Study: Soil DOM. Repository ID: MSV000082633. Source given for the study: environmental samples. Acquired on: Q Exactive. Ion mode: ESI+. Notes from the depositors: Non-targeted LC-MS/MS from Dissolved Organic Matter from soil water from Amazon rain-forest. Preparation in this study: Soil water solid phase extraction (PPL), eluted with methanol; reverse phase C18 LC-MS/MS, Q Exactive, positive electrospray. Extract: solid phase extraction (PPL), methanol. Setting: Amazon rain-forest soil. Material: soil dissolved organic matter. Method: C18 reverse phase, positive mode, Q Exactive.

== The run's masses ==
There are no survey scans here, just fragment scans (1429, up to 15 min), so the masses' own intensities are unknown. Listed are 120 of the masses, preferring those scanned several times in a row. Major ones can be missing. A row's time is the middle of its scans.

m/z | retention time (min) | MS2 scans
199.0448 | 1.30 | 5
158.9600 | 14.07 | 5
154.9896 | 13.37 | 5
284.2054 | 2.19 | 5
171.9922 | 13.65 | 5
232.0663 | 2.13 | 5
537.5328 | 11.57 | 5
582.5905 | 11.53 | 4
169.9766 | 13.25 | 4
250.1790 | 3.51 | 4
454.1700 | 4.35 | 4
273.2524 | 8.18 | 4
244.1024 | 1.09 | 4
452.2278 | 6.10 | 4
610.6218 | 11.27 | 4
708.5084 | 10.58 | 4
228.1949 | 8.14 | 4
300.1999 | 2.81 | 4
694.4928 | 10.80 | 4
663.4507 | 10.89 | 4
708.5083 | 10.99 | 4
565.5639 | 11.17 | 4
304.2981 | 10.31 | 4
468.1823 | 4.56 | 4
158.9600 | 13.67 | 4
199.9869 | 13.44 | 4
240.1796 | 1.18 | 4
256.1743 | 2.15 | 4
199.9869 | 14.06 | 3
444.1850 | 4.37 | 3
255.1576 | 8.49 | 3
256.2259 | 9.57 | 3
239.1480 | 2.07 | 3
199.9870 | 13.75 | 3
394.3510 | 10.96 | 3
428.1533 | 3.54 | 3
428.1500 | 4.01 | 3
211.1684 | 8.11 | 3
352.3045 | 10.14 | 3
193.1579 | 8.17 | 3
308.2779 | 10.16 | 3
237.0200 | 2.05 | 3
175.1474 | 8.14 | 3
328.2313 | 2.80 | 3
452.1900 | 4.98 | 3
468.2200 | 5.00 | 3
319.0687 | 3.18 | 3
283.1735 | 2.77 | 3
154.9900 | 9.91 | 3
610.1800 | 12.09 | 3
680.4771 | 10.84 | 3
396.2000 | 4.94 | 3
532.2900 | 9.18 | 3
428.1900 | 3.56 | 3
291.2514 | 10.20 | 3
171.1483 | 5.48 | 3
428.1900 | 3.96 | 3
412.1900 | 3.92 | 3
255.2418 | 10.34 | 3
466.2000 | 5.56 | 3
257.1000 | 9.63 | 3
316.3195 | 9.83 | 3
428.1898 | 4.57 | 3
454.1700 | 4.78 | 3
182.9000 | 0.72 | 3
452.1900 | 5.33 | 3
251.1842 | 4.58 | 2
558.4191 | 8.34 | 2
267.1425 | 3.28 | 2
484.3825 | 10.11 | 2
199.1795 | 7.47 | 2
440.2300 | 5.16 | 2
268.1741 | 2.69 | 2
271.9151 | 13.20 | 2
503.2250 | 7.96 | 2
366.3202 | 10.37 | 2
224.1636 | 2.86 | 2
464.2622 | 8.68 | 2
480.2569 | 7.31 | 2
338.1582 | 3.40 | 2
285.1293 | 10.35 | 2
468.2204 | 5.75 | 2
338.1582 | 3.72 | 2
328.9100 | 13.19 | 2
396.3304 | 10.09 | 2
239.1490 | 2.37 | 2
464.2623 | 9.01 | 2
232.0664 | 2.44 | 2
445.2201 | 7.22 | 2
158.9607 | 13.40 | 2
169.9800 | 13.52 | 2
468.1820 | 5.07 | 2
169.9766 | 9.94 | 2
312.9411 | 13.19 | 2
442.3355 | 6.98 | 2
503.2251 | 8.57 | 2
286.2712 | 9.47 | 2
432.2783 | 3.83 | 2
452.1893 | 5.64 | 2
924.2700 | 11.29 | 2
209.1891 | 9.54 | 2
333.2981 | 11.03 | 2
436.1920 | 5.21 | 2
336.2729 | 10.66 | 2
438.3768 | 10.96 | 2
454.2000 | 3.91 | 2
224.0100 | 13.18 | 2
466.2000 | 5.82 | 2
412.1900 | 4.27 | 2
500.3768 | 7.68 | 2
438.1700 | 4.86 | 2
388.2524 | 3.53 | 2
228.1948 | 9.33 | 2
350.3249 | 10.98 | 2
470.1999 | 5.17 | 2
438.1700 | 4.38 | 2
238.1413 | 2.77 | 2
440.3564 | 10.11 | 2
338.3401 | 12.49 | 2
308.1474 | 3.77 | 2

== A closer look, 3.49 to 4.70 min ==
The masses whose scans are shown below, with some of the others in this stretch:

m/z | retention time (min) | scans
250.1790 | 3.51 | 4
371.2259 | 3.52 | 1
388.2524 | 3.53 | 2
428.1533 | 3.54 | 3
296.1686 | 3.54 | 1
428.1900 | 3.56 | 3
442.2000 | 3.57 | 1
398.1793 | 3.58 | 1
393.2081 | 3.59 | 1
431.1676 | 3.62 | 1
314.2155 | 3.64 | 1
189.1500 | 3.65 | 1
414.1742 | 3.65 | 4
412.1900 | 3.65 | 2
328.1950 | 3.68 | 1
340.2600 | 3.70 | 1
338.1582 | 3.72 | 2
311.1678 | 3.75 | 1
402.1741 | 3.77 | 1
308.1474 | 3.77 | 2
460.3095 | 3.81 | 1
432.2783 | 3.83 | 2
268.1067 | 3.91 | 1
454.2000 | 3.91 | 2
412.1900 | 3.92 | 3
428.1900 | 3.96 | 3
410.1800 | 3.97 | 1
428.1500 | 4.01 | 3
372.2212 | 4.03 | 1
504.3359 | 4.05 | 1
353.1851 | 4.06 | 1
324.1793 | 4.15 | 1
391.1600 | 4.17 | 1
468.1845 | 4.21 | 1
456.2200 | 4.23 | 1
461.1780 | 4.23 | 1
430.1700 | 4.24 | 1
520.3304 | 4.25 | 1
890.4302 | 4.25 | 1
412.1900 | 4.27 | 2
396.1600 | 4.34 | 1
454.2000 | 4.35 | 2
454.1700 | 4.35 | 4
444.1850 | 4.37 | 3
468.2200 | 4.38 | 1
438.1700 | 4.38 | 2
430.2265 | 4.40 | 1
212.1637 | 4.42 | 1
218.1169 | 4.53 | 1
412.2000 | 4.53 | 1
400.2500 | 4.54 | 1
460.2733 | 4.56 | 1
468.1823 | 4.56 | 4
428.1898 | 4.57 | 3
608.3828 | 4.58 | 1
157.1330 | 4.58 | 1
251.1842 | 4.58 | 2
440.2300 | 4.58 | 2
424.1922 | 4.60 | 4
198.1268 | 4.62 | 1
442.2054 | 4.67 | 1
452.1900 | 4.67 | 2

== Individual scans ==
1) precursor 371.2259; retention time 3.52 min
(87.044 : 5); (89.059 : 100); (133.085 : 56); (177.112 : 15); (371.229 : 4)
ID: C16H34O9, seen as [M+H]+; assigned to Octaethylene glycol, OCCOCCOCCOCCOCCOCCOCCOCCO. Class: Organooxygen compounds.
Candidates for C16H34O9 [M+H]+, with the chance of each:
  Octaethylene glycol, OCCOCCOCCOCCOCCOCCOCCOCCO (0.92)
  not listed (0.08)
Peak assignments:
  371.229 C16H35O9+ precursor
  177.112 C8H17O4+
  133.085 C6H13O3+
  89.059 C4H9O2+
  87.044 C4H7O2+

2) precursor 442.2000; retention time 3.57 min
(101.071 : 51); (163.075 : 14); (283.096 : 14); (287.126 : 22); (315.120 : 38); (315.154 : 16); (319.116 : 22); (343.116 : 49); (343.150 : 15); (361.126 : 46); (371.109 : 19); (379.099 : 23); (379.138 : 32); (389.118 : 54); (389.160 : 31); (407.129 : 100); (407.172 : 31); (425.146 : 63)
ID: Reads as metal adduct ion.

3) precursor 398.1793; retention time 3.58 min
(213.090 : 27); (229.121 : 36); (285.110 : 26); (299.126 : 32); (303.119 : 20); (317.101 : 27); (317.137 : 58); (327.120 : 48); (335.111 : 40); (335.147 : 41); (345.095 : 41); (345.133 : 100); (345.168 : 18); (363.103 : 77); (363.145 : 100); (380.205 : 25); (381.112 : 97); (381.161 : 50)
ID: Ion C19H28NO8+, likely [M+NH4]+ of C19H24O8; structure open.
Peak assignments:
  345.133 C19H21O6+ (loss of 2 H2O + NH3)
  335.147 C18H23O6+ (loss of CH5NO2)
  335.111 C17H19O7+
  317.137 C18H21O5+
  317.101 C17H17O6+
  299.126 C18H19O4+
  285.110 C17H17O4+
  229.121 C15H17O2+
  213.090 C14H13O2+

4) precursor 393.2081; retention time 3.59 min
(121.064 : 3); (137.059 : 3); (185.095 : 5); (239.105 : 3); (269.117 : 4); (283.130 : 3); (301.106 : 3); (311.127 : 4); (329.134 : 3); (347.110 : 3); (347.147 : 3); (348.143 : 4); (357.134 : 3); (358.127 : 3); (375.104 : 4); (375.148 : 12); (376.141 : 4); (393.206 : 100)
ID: Elutes with scan 1, and together they fit one molecule, C16H34O9, as [M+H]+ there and [M+Na]+ here. So this ion is probably C16H34NaO9+.

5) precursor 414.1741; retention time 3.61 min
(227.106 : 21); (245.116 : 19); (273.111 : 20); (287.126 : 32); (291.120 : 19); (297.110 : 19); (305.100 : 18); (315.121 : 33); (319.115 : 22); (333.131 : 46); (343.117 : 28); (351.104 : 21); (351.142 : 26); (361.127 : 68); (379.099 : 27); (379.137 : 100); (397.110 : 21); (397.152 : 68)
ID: Ion C19H28NO9+, likely [M+NH4]+ of C19H24O9; structure open.
Peak assignments:
  379.137 C19H23O8+ (loss of H2O + NH3)
  361.127 C19H21O7+ (loss of 2 H2O + NH3)
  351.142 C18H23O7+ (loss of CH5NO2)
  343.117 C19H19O6+
  333.131 C18H21O6+
  315.121 C18H19O5+
  305.100 C16H17O6+
  297.110 C18H17O4+
  287.126 C17H19O4+
  273.111 C16H17O4+
  245.116 C15H17O3+
  227.106 C15H15O2+

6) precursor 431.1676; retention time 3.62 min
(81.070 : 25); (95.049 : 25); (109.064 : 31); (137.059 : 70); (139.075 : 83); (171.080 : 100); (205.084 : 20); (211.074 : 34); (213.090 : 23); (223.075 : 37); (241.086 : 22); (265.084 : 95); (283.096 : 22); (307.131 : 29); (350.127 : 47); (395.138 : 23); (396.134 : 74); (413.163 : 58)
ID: Best ion formula, uncertain: C23H27O8+.
Peak assignments:
  307.131 C20H19O3+
  283.096 C17H15O4+
  265.084 C17H13O3+
  241.086 C15H13O3+
  223.075 C15H11O2+
  213.090 C14H13O2+
  211.074 C14H11O2+
  171.080 C12H11O+
  139.075 C8H11O2+
  137.059 C8H9O2+
  109.064 C7H9O+
  95.049 C6H7O+
  81.070 C6H9+

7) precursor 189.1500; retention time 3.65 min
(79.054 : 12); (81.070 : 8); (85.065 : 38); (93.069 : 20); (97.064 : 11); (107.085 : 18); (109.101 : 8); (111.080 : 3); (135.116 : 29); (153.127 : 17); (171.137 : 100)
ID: By mass alone: 135.116 C10H15+, 85.065 C5H9O+.

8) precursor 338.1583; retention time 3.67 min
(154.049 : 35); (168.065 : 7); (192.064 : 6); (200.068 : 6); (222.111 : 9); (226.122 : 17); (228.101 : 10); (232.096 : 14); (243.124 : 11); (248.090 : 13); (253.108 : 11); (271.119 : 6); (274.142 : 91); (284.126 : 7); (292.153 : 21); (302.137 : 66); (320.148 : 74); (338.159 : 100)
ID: Ion C17H24NO6+, likely [M+H]+ of C17H23NO6; structure open.
Peak assignments:
  338.159 C17H24NO6+ precursor
  320.148 C17H22NO5+ (loss of H2O)
  302.137 C17H20NO4+ (loss of 2 H2O)
  292.153 C16H22NO4+ (loss of CH2O2)
  284.126 C17H18NO3+ (loss of 3 H2O)
  274.142 C16H20NO3+ (loss of CH2O2 + H2O)
  253.108 C16H15NO2+•
  248.090 C13H14NO4+ (loss of C4H10O2)
  243.124 C15H17NO2+•
  232.096 C13H14NO3+
  228.101 C14H14NO2+
  226.122 C15H16NO+
  222.111 C12H16NO3+
  192.064 C10H10NO3+
  168.065 C8H10NO3+
  154.049 C7H8NO3+

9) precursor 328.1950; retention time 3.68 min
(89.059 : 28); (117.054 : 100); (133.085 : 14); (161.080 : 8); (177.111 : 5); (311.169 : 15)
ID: [M+NH4]+ of C13H26O8, probably COC(=O)COCCOCCOCCOCCOCCO.
Candidates for C13H26O8 [M+NH4]+, with the chance of each:
  COC(=O)COCCOCCOCCOCCOCCO (0.73)
  not listed (0.27)
Peak assignments:
  311.169 C13H27O8+ (loss of NH3)
  177.111 C8H17O4+
  161.080 C7H13O4+
  133.085 C6H13O3+
  117.054 C5H9O3+
  89.059 C4H9O2+

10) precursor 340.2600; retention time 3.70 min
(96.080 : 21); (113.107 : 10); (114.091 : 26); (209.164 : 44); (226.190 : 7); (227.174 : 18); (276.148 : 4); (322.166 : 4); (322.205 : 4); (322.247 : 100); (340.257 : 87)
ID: By mass alone: 114.091 C6H12NO+, 113.107 C6H13N2+, 96.080 C6H10N+.

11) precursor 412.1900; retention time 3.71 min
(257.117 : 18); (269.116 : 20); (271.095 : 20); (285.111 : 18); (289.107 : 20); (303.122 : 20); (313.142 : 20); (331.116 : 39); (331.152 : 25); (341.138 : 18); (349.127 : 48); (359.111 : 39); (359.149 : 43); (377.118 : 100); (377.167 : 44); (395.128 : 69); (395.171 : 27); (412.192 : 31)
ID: No confident match or formula.

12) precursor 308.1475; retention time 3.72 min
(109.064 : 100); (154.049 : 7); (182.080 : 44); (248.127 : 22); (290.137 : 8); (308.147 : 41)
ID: Ion C16H22NO5+, likely [M+H]+ of C16H21NO5; structure open.
Peak assignments:
  308.147 C16H22NO5+ precursor
  290.137 C16H20NO4+ (loss of H2O)
  248.127 C14H18NO3+ (loss of C2H4O2)
  182.080 C9H12NO3+
  154.049 C7H8NO3+
  109.064 C7H9O+

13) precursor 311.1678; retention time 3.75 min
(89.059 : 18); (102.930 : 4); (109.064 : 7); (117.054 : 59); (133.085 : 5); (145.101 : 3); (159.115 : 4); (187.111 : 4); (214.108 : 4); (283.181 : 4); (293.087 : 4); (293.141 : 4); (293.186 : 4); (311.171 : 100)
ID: Elutes with scan 9, and together they fit one molecule, C13H26O8, as [M+NH4]+ there and [M+H]+ here. Going by this scan only: By mass alone: 145.101 C11H13+, 133.085 C6H13O3+, 117.054 C5H9O3+, 109.064 C7H9O+, 89.059 C4H9O2+. Ranked ion formulas (unconfirmed): C13H27O8+, score 0.16.

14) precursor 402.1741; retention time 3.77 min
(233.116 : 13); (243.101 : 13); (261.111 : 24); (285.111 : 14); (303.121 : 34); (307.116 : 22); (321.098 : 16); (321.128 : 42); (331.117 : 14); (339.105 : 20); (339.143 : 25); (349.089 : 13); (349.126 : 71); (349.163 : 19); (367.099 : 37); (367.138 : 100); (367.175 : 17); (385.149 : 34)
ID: Ion C18H28NO9+, likely [M+NH4]+ of C18H24O9; structure open.
Peak assignments:
  385.149 C18H25O9+ (loss of NH3)
  367.138 C18H23O8+ (loss of H2O + NH3)
  349.126 C18H21O7+ (loss of 2 H2O + NH3)
  339.143 C17H23O7+ (loss of CH5NO2)
  339.105 C16H19O8+
  331.117 C18H19O6+
  307.116 C16H19O6+
  303.121 C17H19O5+
  285.111 C17H17O4+
  261.111 C15H17O4+
  243.101 C15H15O3+
  233.116 C14H17O3+

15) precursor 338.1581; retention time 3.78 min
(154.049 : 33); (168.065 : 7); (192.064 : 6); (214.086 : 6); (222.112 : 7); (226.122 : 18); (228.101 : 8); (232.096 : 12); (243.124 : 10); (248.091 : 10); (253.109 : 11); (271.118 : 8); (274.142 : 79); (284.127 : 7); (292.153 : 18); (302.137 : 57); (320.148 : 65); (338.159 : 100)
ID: Ion C17H24NO6+, likely [M+H]+ of C17H23NO6; structure open.
Peak assignments:
  338.159 C17H24NO6+ precursor
  320.148 C17H22NO5+ (loss of H2O)
  302.137 C17H20NO4+ (loss of 2 H2O)
  292.153 C16H22NO4+ (loss of CH2O2)
  284.127 C17H18NO3+ (loss of 3 H2O)
  274.142 C16H20NO3+ (loss of CH2O2 + H2O)
  271.118 C16H17NO3+•
  253.109 C16H15NO2+•
  248.091 C13H14NO4+ (loss of C4H10O2)
  243.124 C15H17NO2+•
  232.096 C13H14NO3+
  228.101 C14H14NO2+
  226.122 C15H16NO+
  222.112 C12H16NO3+
  192.064 C10H10NO3+
  168.065 C8H10NO3+
  154.049 C7H8NO3+

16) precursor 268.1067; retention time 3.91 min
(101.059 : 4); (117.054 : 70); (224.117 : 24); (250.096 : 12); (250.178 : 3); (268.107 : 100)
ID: Best ion formula, uncertain: C15H14N3O2+. Another ion of the same compound would help confirm this.

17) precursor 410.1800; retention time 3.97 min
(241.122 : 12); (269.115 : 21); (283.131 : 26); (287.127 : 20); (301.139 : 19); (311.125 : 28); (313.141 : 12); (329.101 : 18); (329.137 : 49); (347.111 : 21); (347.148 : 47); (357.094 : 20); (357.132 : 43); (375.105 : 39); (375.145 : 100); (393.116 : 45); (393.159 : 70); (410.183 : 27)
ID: Ion C20H28NO8+, likely [M+NH4]+ of C20H24O8; structure open.

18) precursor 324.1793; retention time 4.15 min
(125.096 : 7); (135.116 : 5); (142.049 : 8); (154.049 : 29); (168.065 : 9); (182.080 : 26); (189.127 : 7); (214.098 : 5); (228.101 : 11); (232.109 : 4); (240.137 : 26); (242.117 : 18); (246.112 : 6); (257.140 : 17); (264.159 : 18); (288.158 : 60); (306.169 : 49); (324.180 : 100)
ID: Ion C17H26NO5+, likely [M+H]+ of C17H25NO5; structure open.
Peak assignments:
  324.180 C17H26NO5+ precursor
  306.169 C17H24NO4+ (loss of H2O)
  288.158 C17H22NO3+ (loss of 2 H2O)
  264.159 C15H22NO3+ (loss of C2H4O2)
  257.140 C16H19NO2+•
  246.112 C14H16NO3+
  242.117 C15H16NO2+
  240.137 C16H18NO+
  228.101 C14H14NO2+
  189.127 C13H17O+
  182.080 C9H12NO3+
  168.065 C8H10NO3+
  154.049 C7H8NO3+
  142.049 C6H8NO3+
  135.116 C10H15+
  125.096 C8H13O+

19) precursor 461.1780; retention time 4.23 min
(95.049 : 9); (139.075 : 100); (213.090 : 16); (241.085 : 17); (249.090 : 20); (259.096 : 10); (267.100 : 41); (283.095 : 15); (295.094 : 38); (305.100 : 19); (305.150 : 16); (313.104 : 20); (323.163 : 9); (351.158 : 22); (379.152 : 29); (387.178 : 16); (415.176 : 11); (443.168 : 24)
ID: Composition C24H29O9+; not identified further.
Peak assignments:
  443.168 C24H27O8+ (loss of H2O)
  387.178 C22H27O6+ (loss of C2H2O3)
  379.152 C23H23O5+
  351.158 C22H23O4+
  323.163 C21H23O3+
  313.104 C18H17O5+
  305.100 C16H17O6+
  295.094 C18H15O4+
  283.095 C17H15O4+
  267.100 C17H15O3+
  259.096 C15H15O4+
  249.090 C17H13O2+
  241.085 C15H13O3+
  213.090 C14H13O2+
  139.075 C8H11O2+
  95.049 C6H7O+

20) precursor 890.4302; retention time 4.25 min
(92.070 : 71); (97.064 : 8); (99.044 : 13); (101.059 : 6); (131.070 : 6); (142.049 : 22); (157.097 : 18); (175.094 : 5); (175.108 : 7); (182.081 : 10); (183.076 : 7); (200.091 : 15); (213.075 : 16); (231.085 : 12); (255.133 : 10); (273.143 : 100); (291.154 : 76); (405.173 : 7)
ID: By mass alone: 157.097 C7H13N2O2+, 142.049 C6H8NO3+, 131.070 C6H11O3+, 101.059 C5H9O2+, 99.044 C5H7O2+, 97.064 C6H9O+, 92.070 C3H10NO2+.

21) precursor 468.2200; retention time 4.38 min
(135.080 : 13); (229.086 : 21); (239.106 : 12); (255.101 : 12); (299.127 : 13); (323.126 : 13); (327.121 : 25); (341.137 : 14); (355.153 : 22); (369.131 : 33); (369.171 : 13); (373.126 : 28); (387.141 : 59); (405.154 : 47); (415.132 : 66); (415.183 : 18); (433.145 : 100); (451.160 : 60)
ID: By mass alone: 135.080 C9H11O+.

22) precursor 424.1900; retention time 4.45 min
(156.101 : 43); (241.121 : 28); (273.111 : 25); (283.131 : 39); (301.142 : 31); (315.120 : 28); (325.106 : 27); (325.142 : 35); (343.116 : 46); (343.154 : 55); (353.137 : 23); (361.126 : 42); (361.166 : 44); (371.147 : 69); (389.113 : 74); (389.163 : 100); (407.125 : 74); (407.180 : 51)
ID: Reads as metal adduct ion.

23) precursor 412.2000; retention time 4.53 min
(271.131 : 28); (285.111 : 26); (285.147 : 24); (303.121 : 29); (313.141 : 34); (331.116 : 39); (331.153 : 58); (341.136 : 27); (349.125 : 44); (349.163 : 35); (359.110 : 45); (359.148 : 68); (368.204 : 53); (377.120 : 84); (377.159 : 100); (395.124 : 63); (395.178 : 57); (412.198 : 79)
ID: Unassigned.

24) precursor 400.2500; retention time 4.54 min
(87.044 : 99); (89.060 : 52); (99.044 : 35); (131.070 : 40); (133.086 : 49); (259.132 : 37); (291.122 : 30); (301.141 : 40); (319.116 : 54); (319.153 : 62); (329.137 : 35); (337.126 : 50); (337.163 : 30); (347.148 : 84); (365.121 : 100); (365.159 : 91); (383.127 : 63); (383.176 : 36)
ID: Ion C17H38NO9+, likely [M+NH4]+ of C17H34O9; structure open. Some main peaks are unassigned, so the spectrum may be mixed.

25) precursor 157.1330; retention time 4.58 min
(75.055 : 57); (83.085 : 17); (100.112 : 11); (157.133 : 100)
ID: Tentatively 1-cyclohexyl-3-methylurea, CNC(=O)NC1CCCCC1 (C8H16N2O, [M+H]+).
Candidates for C8H16N2O [M+H]+, with the chance of each:
  1-cyclohexyl-3-methylurea, CNC(=O)NC1CCCCC1 (0.61)
  not listed (0.39)
Peak assignments:
  157.133 C8H17N2O+ precursor
  100.112 C6H14N+ (loss of C2H3NO)
  83.085 C6H11+ (loss of C2H6N2O)
  75.055 C2H7N2O+ (loss of C6H10)

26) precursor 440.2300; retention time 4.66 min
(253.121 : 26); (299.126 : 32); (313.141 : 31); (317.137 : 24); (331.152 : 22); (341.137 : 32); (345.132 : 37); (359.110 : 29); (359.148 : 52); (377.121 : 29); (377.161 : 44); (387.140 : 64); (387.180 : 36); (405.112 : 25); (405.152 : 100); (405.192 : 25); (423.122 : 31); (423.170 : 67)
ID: Mass differences fit H2O + NH3 to 405.192.

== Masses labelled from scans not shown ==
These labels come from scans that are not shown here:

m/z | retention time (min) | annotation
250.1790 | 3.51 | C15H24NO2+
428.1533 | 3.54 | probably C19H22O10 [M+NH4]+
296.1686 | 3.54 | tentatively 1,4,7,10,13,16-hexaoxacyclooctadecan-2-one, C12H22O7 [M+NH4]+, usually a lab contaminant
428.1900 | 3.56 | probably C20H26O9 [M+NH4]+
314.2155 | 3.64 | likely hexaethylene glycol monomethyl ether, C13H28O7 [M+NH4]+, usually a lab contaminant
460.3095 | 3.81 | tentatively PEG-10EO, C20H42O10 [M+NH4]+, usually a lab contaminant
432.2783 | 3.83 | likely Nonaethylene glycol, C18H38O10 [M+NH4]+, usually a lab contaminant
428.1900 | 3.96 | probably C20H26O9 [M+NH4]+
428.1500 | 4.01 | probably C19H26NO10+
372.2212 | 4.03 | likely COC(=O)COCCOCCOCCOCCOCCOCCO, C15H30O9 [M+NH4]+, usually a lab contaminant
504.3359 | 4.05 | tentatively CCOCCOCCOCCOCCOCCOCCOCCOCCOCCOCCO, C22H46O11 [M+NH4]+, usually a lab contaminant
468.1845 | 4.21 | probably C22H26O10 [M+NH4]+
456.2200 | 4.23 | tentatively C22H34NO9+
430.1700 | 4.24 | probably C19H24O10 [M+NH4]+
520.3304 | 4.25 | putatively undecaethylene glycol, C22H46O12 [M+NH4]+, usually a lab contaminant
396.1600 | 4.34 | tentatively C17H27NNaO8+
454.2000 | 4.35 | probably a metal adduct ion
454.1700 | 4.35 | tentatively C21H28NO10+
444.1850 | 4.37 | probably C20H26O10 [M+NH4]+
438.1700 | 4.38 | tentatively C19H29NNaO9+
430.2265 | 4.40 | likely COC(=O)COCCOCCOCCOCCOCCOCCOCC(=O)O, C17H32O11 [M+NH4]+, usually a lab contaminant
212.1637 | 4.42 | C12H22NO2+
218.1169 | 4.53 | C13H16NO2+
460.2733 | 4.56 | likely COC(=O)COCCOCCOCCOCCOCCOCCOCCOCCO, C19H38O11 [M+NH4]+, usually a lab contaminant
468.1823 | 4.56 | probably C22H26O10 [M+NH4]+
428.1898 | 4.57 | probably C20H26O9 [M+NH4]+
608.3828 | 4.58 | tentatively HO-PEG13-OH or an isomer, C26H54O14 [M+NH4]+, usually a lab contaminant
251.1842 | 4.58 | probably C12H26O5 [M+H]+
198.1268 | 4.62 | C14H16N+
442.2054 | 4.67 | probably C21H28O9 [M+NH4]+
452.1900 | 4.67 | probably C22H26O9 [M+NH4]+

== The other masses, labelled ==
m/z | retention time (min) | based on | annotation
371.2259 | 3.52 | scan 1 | Octaethylene glycol, C16H34O9 [M+H]+, usually a lab contaminant
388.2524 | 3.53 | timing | probably [M+NH4]+ of the molecule that gives 371.2259 (Octaethylene glycol), usually a lab contaminant
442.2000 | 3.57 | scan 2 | probably a metal adduct ion
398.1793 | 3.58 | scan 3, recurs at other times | probably C19H24O8 [M+NH4]+ (perhaps background, or a peak's tail)
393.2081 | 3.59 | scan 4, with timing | probably [M+Na]+ of the molecule that gives 371.2259 (Octaethylene glycol), usually a lab contaminant
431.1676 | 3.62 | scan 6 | tentatively C23H27O8+
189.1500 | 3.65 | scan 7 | unassigned
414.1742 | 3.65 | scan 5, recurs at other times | probably C19H24O9 [M+NH4]+ (perhaps background, or a peak's tail)
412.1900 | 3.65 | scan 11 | unassigned
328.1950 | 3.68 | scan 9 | likely COC(=O)COCCOCCOCCOCCOCCO, C13H26O8 [M+NH4]+, usually a lab contaminant
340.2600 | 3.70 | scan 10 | unassigned
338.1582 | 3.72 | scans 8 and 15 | probably C17H23NO6 [M+H]+
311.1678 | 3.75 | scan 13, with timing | probably [M+H]+ of the molecule that gives 328.1950 (likely COC(=O)COCCOCCOCCOCCOCCO), usually a lab contaminant
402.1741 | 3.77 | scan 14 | probably C18H24O9 [M+NH4]+
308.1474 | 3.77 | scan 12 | probably C16H21NO5 [M+H]+
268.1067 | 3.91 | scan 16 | tentatively C15H14N3O2+
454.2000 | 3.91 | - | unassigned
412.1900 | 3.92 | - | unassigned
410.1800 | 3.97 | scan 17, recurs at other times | probably C20H24O8 [M+NH4]+ (perhaps background, or a peak's tail)
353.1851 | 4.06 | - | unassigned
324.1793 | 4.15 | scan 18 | probably C17H25NO5 [M+H]+
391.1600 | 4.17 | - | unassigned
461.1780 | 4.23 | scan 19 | C24H29O9+
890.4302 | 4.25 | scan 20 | unassigned
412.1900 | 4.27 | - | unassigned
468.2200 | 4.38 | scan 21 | unassigned
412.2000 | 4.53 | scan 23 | unassigned
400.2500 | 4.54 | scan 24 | probably C17H34O9 [M+NH4]+ (the spectrum may be mixed)
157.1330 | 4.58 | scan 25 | tentatively 1-cyclohexyl-3-methylurea, C8H16N2O [M+H]+, usually a lab contaminant
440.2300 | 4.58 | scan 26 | unassigned
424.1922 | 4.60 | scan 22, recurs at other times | probably a metal adduct ion (perhaps background, or a peak's tail)

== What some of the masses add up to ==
- At 3.52 min, 3 masses probably come from one molecule, Octaethylene glycol (C16H34O9), usually a lab contaminant: 371.2259 [M+H]+, 393.2081 [M+Na]+ and 388.2524 [M+NH4]+.
- At 3.68 min, 2 masses probably come from one molecule, likely COC(=O)COCCOCCOCCOCCOCCO (C13H26O8), usually a lab contaminant: 328.1950 [M+NH4]+ and 311.1678 [M+H]+.